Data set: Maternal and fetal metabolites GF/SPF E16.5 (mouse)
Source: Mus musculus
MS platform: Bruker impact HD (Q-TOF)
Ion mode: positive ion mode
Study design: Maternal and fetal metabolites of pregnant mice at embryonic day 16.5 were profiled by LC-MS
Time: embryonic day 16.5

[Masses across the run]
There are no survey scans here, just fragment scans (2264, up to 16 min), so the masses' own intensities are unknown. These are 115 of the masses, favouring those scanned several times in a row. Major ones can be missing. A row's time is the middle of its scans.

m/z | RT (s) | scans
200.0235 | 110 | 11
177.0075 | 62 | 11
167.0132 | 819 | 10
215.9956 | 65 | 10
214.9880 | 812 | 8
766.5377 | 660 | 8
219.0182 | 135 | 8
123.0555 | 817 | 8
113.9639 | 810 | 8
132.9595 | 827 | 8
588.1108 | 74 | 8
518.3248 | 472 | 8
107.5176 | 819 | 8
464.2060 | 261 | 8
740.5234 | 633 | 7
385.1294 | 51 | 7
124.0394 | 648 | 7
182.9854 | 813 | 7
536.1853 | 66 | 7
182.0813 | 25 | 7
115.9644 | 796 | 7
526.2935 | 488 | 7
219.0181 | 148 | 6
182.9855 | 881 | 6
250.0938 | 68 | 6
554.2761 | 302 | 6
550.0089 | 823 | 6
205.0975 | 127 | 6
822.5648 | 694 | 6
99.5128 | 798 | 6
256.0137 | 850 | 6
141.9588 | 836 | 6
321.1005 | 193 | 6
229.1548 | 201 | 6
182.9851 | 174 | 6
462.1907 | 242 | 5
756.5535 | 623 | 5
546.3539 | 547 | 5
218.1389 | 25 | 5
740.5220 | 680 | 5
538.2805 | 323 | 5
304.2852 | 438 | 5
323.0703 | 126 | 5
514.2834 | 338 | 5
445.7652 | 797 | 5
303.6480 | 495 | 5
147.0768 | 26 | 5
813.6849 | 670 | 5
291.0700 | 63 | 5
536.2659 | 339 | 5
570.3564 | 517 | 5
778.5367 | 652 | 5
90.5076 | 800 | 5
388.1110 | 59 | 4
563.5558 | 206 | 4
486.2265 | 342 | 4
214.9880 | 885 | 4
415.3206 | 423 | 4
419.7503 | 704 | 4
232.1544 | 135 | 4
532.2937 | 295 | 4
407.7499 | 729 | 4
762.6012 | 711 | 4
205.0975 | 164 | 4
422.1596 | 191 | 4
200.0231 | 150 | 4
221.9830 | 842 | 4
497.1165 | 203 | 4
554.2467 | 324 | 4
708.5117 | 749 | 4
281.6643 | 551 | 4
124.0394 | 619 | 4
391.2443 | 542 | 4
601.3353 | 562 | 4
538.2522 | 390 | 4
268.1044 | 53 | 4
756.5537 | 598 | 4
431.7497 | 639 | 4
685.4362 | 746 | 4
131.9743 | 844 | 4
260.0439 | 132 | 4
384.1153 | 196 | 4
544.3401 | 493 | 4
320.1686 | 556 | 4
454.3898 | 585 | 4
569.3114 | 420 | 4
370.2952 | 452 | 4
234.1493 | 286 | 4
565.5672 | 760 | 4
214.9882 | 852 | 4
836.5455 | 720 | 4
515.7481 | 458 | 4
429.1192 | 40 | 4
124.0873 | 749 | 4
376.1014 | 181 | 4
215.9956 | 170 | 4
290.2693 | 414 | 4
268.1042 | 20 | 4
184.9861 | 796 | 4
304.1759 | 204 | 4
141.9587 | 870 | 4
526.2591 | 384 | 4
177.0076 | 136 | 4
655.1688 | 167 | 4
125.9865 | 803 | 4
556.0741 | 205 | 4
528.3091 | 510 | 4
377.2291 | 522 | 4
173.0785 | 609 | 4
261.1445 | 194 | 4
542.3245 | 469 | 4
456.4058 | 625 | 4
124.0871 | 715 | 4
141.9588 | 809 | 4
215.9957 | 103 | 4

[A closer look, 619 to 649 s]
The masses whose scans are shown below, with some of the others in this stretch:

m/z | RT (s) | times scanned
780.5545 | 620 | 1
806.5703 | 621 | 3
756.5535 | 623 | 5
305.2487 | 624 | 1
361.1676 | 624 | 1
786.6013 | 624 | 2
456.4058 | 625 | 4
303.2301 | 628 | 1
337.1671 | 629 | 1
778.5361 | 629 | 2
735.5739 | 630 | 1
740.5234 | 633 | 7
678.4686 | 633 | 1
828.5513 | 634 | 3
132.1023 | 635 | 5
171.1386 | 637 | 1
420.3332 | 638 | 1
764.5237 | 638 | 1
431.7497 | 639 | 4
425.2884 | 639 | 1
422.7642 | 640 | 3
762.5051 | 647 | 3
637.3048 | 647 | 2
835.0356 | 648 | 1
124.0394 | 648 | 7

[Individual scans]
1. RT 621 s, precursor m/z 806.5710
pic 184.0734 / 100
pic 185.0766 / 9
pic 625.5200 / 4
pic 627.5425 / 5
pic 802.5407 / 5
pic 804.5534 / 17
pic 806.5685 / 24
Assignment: C46H81NO8P+; most likely C46H80NO8P as [M+H]+. No structure assigned. Confidence 0.98. Likely class: Glycerophospholipids.
Assigned peaks:
184.0734: C5H15NO4P+
806.5685: precursor

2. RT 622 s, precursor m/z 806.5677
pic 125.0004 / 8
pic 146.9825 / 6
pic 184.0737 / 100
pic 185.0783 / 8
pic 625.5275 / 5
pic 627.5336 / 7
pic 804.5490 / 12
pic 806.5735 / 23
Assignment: C46H81NO8P+; most likely C46H80NO8P as [M+H]+. No structure assigned. Confidence 0.92. Likely class: Glycerophospholipids. A better scan would help confirm this.
Assigned peaks:
125.0004: C2H6O4P+
184.0737: C5H15NO4P+
627.5336: C41H71O4+
806.5735: precursor

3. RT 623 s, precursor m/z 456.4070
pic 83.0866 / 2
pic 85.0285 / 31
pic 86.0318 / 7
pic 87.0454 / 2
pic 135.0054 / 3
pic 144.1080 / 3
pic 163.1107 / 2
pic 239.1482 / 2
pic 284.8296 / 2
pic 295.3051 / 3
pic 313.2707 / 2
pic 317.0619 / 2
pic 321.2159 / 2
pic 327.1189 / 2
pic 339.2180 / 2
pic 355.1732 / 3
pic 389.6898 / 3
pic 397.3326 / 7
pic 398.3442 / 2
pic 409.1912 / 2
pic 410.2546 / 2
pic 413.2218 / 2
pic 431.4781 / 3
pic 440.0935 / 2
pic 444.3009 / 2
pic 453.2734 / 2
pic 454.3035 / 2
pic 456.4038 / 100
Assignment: Best ion formula, uncertain: C27H54NO4+. A better scan would help confirm this. Confidence 0.84.
Assigned peaks:
85.0285: C4H5O2+
397.3326: C24H45O4+
456.4038: precursor

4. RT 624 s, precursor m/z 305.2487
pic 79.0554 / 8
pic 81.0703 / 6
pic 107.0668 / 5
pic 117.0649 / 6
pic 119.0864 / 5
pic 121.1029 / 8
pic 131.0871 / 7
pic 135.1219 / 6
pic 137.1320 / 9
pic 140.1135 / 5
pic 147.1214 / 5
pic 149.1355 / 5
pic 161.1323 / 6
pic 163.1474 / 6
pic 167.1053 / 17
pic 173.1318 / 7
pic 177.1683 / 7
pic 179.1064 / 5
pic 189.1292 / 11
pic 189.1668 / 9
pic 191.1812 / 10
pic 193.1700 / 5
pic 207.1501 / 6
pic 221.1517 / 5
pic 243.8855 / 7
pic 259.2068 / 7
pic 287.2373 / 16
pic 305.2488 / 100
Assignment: The ion is C20H33O2+.

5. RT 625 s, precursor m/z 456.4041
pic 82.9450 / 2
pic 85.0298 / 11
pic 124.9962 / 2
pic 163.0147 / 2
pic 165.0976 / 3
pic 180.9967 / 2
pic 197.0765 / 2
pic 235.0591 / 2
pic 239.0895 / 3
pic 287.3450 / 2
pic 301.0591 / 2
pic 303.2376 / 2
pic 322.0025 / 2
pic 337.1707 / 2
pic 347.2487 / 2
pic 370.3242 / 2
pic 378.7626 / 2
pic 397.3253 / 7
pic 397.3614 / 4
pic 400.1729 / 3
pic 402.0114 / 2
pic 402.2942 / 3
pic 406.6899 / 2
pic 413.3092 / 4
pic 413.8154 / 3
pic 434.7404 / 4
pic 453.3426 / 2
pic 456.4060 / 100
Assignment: Best ion formula, uncertain: C27H54NO4+. A better scan would help confirm this.

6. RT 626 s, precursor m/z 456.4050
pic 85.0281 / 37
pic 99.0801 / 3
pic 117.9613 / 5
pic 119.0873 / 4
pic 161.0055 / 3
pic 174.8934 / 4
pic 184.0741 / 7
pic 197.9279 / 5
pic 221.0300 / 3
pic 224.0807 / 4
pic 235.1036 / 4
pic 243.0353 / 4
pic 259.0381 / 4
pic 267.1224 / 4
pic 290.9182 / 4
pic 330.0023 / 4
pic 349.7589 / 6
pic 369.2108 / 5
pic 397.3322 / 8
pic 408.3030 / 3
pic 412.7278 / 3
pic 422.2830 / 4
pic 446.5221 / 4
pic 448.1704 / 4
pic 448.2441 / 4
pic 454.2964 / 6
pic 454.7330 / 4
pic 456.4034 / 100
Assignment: The ion is C27H54NO4+.

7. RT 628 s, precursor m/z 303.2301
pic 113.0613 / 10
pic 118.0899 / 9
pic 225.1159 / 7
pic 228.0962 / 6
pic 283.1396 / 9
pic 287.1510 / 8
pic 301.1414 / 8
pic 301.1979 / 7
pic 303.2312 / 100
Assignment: Best ion formula, uncertain: C18H32NaO2+.

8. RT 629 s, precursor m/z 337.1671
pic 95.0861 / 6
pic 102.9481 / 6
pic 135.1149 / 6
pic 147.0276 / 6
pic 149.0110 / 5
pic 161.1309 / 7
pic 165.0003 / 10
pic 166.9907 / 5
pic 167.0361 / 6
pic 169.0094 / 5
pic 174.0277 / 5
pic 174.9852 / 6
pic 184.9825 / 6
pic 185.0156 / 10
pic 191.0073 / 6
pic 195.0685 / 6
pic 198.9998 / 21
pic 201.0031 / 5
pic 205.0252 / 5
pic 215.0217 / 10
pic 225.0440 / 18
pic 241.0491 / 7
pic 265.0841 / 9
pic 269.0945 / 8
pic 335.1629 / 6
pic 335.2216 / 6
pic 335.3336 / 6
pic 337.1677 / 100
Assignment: By mass alone: 95.0861 C7H11+.

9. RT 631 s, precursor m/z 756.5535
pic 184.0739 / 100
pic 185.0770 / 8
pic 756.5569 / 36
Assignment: C42H79NO8P+; most likely C42H78NO8P as [M+H]+. No structure assigned. Confidence 0.98. Likely class: Glycerophospholipids.
Assigned peaks:
184.0739: C5H15NO4P+
756.5569: precursor

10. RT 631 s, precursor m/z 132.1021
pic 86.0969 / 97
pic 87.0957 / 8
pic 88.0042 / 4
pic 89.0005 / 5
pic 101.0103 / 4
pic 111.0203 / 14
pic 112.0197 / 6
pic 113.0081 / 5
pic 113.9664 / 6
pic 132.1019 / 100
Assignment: [M+H]+ of C6H13NO2; a weak lead is Leucine, CC(C)CC(N)C(=O)O or something close to it. Confidence 0.67. Likely class: Carboxylic acids and derivatives. A better scan would help confirm this.
Assigned peaks:
86.0969: C5H12N+
132.1019: precursor

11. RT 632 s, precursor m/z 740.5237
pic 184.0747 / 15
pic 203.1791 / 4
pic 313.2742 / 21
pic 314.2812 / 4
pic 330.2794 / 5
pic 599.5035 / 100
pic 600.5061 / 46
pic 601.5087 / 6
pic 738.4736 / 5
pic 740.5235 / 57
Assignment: The ion is C41H75NO8P+. Confidence 1.00. Likely class: Glycerophospholipids.
Assigned peaks:
203.1791: C15H23+
313.2742: C19H37O3+
330.2794: C22H36NO+
599.5035: C39H67O4+
740.5235: precursor

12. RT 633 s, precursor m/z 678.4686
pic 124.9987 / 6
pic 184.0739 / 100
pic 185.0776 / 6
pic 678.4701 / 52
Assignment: C35H69NO9P+; most likely C35H68NO9P as [M+H]+. No structure assigned. A better scan would help confirm this. Confidence 0.72.
Assigned peaks:
184.0739: C5H15NO4P+
678.4701: precursor

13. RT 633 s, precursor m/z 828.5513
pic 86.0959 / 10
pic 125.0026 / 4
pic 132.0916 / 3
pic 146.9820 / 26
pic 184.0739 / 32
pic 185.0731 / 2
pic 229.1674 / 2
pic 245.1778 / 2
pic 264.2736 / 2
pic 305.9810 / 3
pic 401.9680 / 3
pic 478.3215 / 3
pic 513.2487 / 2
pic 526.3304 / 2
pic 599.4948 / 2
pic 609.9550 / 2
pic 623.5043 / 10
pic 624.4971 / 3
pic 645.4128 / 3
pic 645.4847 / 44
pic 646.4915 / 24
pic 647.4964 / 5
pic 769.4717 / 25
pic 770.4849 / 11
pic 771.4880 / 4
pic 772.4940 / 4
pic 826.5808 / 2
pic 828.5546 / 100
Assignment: A weak lead: PC 38:6, C46H80NO8P, [M+Na]+. Confidence 0.64.
Assigned peaks:
86.0959: C5H12N+
146.9820: C2H5NaO4P+
526.3304: C28H49NO6P+
623.5043: C41H67O4+
770.4849: C43H72NaO8P+•
828.5546: precursor

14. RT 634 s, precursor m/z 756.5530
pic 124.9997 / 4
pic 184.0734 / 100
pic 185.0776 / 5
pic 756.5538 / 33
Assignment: [M+H]+ of PC 34:3, C42H78NO8P (rule-based lipid annotation). Only the total of carbons and double bonds is known.
Assigned peaks:
124.9997: C2H6O4P+
184.0734: C5H15NO4P+
756.5538: precursor

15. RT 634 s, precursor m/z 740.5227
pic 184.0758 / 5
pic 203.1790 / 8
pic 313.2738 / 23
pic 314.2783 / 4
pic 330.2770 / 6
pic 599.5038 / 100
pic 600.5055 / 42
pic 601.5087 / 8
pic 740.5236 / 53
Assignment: The ion is C41H75NO8P+. Confidence 1.00. Likely class: Glycerophospholipids.
Assigned peaks:
184.0758: C12H10NO+
203.1790: C15H23+
313.2738: C19H37O3+
599.5038: C39H67O4+
740.5236: precursor

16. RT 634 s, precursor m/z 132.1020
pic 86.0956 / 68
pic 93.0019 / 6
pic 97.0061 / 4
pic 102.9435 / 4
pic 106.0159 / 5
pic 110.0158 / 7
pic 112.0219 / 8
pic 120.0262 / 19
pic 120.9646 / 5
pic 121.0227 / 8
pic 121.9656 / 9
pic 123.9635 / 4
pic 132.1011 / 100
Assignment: [M+H]+ of C6H13NO2; a weak lead is Leucine, CC(C)CC(N)C(=O)O or something close to it. Confidence 0.58. Likely class: Carboxylic acids and derivatives. A better scan would help confirm this.
Assigned peaks:
86.0956: C5H12N+
132.1011: precursor

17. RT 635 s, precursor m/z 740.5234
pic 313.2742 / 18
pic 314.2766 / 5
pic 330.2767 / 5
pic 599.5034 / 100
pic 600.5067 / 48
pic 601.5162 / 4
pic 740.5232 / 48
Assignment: [M+H]+ of PE 36:4, C41H74NO8P (rule-based lipid annotation). Sum composition; the individual chains are not resolved.
Assigned peaks:
313.2742: C19H37O3+
599.5034: C39H67O4+
740.5232: precursor

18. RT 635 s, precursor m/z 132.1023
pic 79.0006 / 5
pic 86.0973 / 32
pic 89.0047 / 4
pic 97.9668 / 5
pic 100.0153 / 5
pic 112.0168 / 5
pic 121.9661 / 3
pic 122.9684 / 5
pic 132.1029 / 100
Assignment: The ion is C6H14NO2+. A better scan would help confirm this.

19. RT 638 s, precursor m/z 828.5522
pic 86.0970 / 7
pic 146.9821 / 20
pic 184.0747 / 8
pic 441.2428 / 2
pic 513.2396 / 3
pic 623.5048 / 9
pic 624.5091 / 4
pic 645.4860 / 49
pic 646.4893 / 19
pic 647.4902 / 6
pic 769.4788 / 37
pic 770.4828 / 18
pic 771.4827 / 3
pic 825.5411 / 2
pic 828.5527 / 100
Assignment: The ion is C46H80NNaO8P+. Confidence 0.98. Likely class: Glycerophospholipids.
Assigned peaks:
86.0970: C5H12N+
146.9821: C2H5NaO4P+
441.2428: C30H33O3+
513.2396: C27H39NaO6P+
623.5048: C41H67O4+
769.4788: C43H71NaO8P+
828.5527: precursor

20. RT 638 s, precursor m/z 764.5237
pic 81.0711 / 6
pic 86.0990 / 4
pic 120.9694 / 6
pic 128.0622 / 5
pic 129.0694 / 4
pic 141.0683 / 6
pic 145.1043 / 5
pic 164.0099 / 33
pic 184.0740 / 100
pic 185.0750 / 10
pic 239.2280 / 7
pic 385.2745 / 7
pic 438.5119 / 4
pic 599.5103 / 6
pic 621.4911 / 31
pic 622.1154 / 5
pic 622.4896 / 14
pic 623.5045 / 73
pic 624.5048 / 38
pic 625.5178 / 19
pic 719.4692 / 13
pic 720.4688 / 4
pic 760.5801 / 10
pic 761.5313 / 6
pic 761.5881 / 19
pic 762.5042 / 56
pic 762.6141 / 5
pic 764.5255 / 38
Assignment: Best ion formula, uncertain: C43H75NO8P+. Confidence 0.80. Likely class: Glycerophospholipids.
Assigned peaks:
120.9694: C2H2O4P+
129.0694: C10H9+
141.0683: C4H14O3P+
164.0099: C4H7NO4P+
184.0740: C5H15NO4P+
385.2745: C25H37O3+
621.4911: C37H68NO4P+•
623.5045: C41H67O4+
625.5178: C41H69O4+
764.5255: precursor

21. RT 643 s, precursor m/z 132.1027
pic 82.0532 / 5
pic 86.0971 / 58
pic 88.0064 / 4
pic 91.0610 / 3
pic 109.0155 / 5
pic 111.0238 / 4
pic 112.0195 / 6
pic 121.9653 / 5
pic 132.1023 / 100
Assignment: C6H14NO2+; most likely C6H13NO2 as [M+H]+. No structure assigned. Confidence 0.74. Likely class: Carboxylic acids and derivatives. A better scan would help confirm this.
Assigned peaks:
86.0971: C5H12N+
132.1023: precursor
Chance of each structure for C6H13NO2 [M+H]+:
Leucine, CC(C)CC(N)C(=O)O (0.25)
Isoleucine, CCC(C)C(N)C(=O)O (0.03)
something else (0.72)

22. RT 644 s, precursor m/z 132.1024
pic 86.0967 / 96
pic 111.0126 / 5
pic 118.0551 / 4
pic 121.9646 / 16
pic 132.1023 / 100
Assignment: C6H14NO2+; most likely C6H13NO2 as [M+H]+. No structure assigned. Confidence 0.79. Likely class: Carboxylic acids and derivatives.
Assigned peaks:
86.0967: C5H12N+
132.1023: precursor
Chance of each structure for C6H13NO2 [M+H]+:
Leucine, CC(C)CC(N)C(=O)O (0.27)
Isoleucine, CCC(C)C(N)C(=O)O (0.04)
something else (0.69)

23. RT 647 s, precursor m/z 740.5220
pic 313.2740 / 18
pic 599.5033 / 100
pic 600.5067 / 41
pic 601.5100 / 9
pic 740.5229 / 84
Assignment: phosphatidylethanolamine; PE 36:4; C41H74NO8P; [M+H]+. Only the total of carbons and double bonds is known.
Assigned peaks:
313.2740: C19H37O3+
599.5033: C39H67O4+
740.5229: precursor

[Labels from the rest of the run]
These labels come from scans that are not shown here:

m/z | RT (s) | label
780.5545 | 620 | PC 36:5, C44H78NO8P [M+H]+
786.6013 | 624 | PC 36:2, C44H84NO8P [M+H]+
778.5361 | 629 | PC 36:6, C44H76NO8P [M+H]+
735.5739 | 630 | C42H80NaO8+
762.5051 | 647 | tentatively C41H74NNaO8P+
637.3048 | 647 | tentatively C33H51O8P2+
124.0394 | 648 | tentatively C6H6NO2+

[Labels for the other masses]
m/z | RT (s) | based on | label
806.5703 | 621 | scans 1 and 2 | probably C46H80NO8P [M+H]+
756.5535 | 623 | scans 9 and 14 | PC 34:3, C42H78NO8P [M+H]+
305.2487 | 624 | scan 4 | probably C20H33O2+
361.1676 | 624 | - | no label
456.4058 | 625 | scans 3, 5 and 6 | tentatively C27H54NO4+
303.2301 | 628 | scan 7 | tentatively C18H32NaO2+
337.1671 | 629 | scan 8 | no label
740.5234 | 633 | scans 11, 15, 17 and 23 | PE 36:4, C41H74NO8P [M+H]+
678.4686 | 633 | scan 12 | probably C35H68NO9P [M+H]+
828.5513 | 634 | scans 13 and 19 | tentatively PC 38:6, C46H80NO8P [M+Na]+
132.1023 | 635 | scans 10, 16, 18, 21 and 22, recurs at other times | tentatively Leucine or an isomer, C6H13NO2 [M+H]+ (perhaps background, or a peak's tail)
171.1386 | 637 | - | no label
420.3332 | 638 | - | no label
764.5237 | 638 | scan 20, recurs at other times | tentatively C43H75NO8P+ (perhaps background, or a peak's tail)
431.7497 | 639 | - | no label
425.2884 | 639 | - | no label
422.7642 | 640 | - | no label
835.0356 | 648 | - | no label